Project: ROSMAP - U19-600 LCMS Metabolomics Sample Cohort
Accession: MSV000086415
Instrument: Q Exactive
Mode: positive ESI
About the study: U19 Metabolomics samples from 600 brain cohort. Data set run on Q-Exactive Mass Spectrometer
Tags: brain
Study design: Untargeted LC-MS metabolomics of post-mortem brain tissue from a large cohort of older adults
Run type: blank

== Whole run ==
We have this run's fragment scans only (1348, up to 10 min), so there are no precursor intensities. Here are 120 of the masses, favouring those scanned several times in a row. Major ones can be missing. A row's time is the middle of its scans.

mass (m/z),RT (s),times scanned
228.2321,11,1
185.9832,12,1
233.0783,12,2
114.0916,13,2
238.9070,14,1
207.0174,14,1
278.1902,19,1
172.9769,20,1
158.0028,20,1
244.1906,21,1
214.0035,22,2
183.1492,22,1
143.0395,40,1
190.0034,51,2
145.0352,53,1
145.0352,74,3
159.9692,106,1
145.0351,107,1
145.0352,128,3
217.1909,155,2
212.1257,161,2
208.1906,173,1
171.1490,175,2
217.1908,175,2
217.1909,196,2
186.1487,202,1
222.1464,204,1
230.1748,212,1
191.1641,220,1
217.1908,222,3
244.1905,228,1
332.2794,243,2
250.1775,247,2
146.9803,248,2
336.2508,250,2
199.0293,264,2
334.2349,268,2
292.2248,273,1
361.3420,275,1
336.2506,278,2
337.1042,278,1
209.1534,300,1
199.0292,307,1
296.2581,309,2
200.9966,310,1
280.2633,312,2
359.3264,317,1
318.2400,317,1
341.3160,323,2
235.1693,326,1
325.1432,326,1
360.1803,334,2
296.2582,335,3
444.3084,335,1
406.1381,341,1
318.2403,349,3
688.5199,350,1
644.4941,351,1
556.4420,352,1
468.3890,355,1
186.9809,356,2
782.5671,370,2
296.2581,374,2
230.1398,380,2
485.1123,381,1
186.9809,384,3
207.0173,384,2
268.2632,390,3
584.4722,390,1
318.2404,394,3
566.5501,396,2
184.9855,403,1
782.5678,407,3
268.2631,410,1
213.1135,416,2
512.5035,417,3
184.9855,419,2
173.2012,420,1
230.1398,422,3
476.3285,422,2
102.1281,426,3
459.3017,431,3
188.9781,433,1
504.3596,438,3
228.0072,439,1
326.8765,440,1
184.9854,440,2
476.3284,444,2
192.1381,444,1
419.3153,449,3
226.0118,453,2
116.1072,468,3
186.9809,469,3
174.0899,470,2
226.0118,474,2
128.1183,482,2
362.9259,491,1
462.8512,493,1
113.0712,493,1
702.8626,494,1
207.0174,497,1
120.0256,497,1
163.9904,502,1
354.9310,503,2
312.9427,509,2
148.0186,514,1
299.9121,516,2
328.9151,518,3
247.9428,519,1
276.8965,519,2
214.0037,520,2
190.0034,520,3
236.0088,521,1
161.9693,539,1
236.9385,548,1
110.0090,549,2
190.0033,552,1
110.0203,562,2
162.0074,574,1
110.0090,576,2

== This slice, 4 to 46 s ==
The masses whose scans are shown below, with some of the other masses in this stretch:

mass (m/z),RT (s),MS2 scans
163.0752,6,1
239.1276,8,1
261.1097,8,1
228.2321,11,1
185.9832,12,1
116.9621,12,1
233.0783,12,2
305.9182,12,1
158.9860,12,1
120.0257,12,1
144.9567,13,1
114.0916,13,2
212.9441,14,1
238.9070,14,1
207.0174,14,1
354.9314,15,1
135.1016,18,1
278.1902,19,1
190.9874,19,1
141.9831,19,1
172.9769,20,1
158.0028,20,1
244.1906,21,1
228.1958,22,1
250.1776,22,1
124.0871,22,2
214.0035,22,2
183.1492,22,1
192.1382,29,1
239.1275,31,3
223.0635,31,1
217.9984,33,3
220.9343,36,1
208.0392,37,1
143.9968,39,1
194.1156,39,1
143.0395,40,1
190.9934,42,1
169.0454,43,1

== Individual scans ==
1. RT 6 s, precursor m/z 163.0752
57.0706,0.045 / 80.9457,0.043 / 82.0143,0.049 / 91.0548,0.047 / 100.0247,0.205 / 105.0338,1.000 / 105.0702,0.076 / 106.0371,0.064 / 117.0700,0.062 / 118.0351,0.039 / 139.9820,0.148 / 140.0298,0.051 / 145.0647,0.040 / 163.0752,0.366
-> Ion formula C10H11O2+; adduct and structure open. May be an in-source fragment.
Assigned peaks:
  91.0548 C7H7+ (C3H4O2 lost)
  105.0338 C7H5O+ (C3H6O lost)
  105.0702 C8H9+ (C2H2O2 lost)
  117.0700 C9H9+ (CH2O2 lost)
  145.0647 C10H9O+ (H2O lost)
  163.0752 precursor

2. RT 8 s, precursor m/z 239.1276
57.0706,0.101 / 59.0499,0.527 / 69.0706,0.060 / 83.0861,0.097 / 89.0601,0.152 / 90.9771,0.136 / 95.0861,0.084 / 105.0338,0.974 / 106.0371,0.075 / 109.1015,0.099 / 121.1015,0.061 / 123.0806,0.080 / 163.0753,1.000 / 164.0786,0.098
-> Ion C13H19O4+, likely [M+H]+ of C13H18O4; structure open.
Ranked candidates for C13H18O4 [M+H]+:
  14% 2-[2-(2-methoxyethoxy)ethoxy]-1-phenylethanone, COCCOCCOCC(=O)c1ccccc1
  9% 1-(2-hydroxypropoxy)propan-2-yl benzoate, CC(O)COCC(C)OC(=O)c1ccccc1
  77% none of these
Assigned peaks:
  57.0706 C4H9+ (C9H10O4 lost)
  59.0499 C3H7O+ (C10H12O3 lost)
  69.0706 C5H9+ (C8H10O4 lost)
  83.0861 C6H11+ (C7H8O4 lost)
  89.0601 C4H9O2+ (C9H10O2 lost)
  95.0861 C7H11+ (C6H8O4 lost)
  105.0338 C7H5O+ (C6H14O3 lost)
  109.1015 C8H13+ (C5H6O4 lost)
  121.1015 C9H13+ (C4H6O4 lost)
  123.0806 C8H11O+ (C5H8O3 lost)
  163.0753 C10H11O2+ (C3H8O2 lost)

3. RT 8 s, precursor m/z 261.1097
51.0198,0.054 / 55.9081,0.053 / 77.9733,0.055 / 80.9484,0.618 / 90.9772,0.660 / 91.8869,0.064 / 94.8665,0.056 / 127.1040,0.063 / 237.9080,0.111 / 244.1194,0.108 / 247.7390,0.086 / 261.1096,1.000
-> Ion formula C13H18NaO4+; adduct and structure open. This ion alone may not settle the call. Some main peaks are unassigned, so the spectrum may be mixed.

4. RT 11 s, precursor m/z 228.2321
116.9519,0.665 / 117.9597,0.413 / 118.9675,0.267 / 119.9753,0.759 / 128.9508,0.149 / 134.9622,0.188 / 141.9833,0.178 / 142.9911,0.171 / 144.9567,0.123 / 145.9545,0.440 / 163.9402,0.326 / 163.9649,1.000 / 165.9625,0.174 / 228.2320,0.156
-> Likely inorganic or metal-containing ion.

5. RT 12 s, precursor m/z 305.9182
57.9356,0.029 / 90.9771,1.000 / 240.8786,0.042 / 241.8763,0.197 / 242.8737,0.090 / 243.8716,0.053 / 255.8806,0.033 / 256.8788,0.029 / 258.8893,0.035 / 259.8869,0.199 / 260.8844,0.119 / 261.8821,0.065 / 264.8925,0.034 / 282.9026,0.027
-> Likely inorganic or metal-containing ion.

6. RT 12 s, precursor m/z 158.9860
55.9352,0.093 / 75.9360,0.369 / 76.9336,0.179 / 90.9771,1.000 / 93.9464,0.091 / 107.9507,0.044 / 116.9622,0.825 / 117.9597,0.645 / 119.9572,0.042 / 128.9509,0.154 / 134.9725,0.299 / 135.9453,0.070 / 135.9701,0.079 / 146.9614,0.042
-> Likely inorganic or metal-containing ion.

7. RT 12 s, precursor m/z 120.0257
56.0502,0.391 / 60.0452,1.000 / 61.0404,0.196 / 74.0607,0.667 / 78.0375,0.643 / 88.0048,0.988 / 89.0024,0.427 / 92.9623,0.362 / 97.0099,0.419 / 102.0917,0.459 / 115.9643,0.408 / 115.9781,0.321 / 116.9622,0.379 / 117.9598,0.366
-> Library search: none. No confident formula.

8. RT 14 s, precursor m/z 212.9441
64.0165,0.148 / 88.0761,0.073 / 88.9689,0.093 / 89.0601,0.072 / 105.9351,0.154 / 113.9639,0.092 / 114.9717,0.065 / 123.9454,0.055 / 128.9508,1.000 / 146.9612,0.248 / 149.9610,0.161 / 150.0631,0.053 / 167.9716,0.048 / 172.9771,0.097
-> Likely inorganic or metal-containing ion.

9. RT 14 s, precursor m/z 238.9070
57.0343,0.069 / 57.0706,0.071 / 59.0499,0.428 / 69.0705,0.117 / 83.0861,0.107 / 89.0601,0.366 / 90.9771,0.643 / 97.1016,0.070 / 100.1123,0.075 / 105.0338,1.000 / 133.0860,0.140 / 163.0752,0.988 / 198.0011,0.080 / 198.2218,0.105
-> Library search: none. No confident formula.

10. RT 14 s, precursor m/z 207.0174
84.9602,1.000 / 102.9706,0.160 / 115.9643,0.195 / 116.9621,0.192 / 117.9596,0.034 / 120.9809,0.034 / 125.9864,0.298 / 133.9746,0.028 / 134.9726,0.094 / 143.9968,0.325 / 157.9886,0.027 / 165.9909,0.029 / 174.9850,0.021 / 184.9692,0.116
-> Likely inorganic or metal-containing ion.

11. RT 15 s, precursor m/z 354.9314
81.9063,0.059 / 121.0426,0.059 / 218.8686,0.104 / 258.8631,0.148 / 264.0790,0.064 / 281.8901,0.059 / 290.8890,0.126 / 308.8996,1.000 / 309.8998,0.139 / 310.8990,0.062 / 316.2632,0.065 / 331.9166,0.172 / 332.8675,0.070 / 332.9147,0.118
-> Likely inorganic or metal-containing ion.

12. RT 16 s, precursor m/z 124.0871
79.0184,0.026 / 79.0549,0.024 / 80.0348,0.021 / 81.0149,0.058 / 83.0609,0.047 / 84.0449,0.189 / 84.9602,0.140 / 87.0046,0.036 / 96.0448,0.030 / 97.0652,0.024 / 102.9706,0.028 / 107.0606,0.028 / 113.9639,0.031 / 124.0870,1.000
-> Ion C6H10N3+, likely [M+H]+ of C6H9N3; structure open.

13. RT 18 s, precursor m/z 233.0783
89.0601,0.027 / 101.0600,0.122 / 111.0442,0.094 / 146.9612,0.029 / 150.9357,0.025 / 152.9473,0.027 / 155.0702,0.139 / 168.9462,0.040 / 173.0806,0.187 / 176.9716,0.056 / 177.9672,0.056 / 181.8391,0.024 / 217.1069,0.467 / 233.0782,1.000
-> Ion formula C11H14NaO4+; adduct and structure open. This ion alone may not settle the call.

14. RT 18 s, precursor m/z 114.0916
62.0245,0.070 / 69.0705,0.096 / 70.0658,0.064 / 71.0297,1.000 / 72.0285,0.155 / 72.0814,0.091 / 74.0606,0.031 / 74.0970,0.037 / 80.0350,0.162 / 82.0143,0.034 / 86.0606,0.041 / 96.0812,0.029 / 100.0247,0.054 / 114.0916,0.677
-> Ion formula C6H12NO+; adduct and structure open. Some main peaks are unassigned, so the spectrum may be mixed.

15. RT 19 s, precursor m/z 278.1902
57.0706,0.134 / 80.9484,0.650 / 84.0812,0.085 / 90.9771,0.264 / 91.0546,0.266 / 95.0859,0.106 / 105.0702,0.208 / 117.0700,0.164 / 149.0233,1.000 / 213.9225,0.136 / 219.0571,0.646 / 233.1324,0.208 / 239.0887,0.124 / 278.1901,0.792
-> Ion formula C20H24N+; adduct and structure open. Some main peaks are unassigned, so the spectrum may be mixed.

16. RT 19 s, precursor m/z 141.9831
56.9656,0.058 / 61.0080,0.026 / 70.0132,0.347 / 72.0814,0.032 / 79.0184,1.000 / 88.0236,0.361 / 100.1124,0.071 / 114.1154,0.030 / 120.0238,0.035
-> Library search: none. No confident formula.

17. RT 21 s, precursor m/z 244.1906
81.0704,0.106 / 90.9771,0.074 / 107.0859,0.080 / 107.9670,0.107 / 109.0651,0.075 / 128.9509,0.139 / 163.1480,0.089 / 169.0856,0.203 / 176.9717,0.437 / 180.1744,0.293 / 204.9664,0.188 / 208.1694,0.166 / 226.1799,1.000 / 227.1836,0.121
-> Ion formula C13H26NO3+; adduct and structure open.
Assigned peaks:
  81.0704 C6H9+ (C7H17NO3 lost)
  107.0859 C8H11+
  109.0651 C7H9O+
  163.1480 C12H19+
  180.1744 C12H22N+ (CH2O2 + H2O lost)
  208.1694 C13H22NO+ (2 H2O lost)
  226.1799 C13H24NO2+ (H2O lost)

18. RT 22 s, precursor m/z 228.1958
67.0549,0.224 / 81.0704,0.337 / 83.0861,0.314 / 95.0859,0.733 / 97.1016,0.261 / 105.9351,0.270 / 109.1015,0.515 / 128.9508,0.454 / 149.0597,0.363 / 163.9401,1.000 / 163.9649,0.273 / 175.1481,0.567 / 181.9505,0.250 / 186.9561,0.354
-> Ion C13H26NO2+, likely [M+H]+ of C13H25NO2; structure open.
Assigned peaks:
  67.0549 C5H7+ (C8H19NO2 lost)
  81.0704 C6H9+ (C7H17NO2 lost)
  83.0861 C6H11+ (C7H15NO2 lost)
  95.0859 C7H11+ (C6H15NO2 lost)
  97.1016 C7H13+ (C6H13NO2 lost)
  109.1015 C8H13+ (C5H13NO2 lost)
  175.1481 C13H19+ (2 H2O + NH3 lost)

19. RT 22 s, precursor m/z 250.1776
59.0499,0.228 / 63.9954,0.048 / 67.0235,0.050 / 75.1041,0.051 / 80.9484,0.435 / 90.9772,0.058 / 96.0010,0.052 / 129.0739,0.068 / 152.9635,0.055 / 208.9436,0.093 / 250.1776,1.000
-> Elutes with scan 18, and the two masses fit one molecule, C13H25NO2, as [M+H]+ there and [M+Na]+ here. The ion is then C13H25NNaO2+.

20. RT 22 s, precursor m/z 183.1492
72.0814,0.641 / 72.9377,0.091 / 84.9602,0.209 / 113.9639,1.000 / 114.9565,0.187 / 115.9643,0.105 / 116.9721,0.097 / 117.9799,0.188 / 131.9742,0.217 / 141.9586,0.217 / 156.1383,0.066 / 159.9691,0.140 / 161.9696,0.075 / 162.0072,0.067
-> Ion C10H19N2O+, likely [M+H]+ of C10H18N2O; structure open. Some main peaks are unassigned, so the spectrum may be mixed.

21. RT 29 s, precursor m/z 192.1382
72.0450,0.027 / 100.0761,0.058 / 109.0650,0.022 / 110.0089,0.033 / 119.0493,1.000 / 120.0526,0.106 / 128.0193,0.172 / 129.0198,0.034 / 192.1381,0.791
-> Ion formula C12H18NO+; adduct and structure open. Likely class: Benzene and substituted derivatives.
Assigned peaks:
  100.0761 C5H10NO+ (C7H8 lost)
  119.0493 C8H7O+ (C4H11N lost)
  192.1381 precursor

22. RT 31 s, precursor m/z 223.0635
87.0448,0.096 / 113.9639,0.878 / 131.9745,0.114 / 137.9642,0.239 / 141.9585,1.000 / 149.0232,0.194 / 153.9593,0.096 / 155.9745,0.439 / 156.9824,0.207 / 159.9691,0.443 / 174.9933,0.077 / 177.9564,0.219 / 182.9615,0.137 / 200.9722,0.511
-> Likely inorganic or metal-containing ion.

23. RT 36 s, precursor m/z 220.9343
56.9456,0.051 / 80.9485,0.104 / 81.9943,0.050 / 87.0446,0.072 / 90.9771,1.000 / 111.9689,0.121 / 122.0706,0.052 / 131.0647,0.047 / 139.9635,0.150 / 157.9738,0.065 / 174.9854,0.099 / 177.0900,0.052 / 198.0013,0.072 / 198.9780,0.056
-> Likely inorganic or metal-containing ion.

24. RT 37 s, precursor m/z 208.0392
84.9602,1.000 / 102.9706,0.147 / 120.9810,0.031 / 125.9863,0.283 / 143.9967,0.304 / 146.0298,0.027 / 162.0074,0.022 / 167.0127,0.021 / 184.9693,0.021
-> Likely calcium adduct ion: CaC7H10N3O2+.

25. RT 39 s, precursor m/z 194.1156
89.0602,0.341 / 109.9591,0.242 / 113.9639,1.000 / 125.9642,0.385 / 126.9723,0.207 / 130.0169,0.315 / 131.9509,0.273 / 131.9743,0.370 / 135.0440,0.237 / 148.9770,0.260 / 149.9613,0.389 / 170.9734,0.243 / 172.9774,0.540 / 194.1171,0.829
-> Likely inorganic or metal-containing ion. This scan alone may not settle the call.

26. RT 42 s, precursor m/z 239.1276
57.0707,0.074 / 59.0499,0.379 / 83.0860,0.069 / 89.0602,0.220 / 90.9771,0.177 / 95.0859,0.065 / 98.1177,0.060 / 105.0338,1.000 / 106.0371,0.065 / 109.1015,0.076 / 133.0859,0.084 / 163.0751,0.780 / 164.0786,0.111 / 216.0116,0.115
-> Ion C13H19O4+, likely [M+H]+ of C13H18O4; structure open.
Ranked candidates for C13H18O4 [M+H]+:
  14% 2-[2-(2-methoxyethoxy)ethoxy]-1-phenylethanone, COCCOCCOCC(=O)c1ccccc1
  9% 1-(2-hydroxypropoxy)propan-2-yl benzoate, CC(O)COCC(C)OC(=O)c1ccccc1
  77% none of these
Assigned peaks:
  57.0707 C4H9+ (C9H10O4 lost)
  59.0499 C3H7O+ (C10H12O3 lost)
  83.0860 C6H11+ (C7H8O4 lost)
  89.0602 C4H9O2+ (C9H10O2 lost)
  95.0859 C7H11+ (C6H8O4 lost)
  105.0338 C7H5O+ (C6H14O3 lost)
  109.1015 C8H13+ (C5H6O4 lost)
  133.0859 C6H13O3+ (C7H6O lost)
  163.0751 C10H11O2+ (C3H8O2 lost)

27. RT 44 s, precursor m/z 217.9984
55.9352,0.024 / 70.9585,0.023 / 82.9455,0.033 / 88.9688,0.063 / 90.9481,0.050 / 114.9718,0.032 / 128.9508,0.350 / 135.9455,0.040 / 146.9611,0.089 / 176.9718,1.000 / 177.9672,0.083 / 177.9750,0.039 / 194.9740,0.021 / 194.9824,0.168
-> Likely inorganic or metal-containing ion.

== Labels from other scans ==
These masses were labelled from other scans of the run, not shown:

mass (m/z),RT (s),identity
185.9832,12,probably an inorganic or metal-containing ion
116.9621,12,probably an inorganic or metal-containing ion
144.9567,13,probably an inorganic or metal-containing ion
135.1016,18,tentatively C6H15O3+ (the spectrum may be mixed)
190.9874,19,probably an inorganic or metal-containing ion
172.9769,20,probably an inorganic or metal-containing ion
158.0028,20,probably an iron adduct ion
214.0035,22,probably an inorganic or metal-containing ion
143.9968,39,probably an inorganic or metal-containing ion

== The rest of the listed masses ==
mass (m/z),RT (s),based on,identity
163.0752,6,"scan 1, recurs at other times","C10H11O2+ (perhaps background, or a peak's tail)"
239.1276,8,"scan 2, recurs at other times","probably C13H18O4 [M+H]+ (perhaps background, or a peak's tail)"
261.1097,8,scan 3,probably C13H18NaO4+ (the spectrum may be mixed)
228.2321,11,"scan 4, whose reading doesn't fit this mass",unassigned
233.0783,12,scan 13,probably C11H14NaO4+
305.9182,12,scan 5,probably an inorganic or metal-containing ion
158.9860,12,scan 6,probably an inorganic or metal-containing ion
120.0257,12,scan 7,unassigned
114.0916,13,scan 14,probably C6H12NO+ (the spectrum may be mixed)
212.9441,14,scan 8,probably an inorganic or metal-containing ion
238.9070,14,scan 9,unassigned
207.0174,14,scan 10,probably an inorganic or metal-containing ion
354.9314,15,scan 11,probably an inorganic or metal-containing ion
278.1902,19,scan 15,probably C20H24N+ (the spectrum may be mixed)
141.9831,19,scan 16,unassigned
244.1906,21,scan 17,C13H26NO3+
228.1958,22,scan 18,probably C13H25NO2 [M+H]+
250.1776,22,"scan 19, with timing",probably [M+Na]+ of the molecule that gives 228.1958 (C13H25NO2)
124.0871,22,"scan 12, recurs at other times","probably C6H9N3 [M+H]+ (perhaps background, or a peak's tail)"
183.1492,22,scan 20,probably C10H18N2O [M+H]+ (the spectrum may be mixed)
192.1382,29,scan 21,C12H18NO+
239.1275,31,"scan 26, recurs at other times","probably C13H18O4 [M+H]+ (perhaps background, or a peak's tail)"
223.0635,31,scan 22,probably an inorganic or metal-containing ion
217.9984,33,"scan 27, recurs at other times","probably an inorganic or metal-containing ion (perhaps background, or a peak's tail)"
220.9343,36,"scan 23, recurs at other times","probably an inorganic or metal-containing ion (perhaps background, or a peak's tail)"
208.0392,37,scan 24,probably a calcium adduct ion
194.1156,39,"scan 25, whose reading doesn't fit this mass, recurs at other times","unassigned (perhaps background, or a peak's tail)"
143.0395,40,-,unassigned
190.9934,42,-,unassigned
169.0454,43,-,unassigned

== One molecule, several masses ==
- At 22 s, 2 masses probably come from one molecule, C13H25NO2: 228.1958 [M+H]+ and 250.1776 [M+Na]+.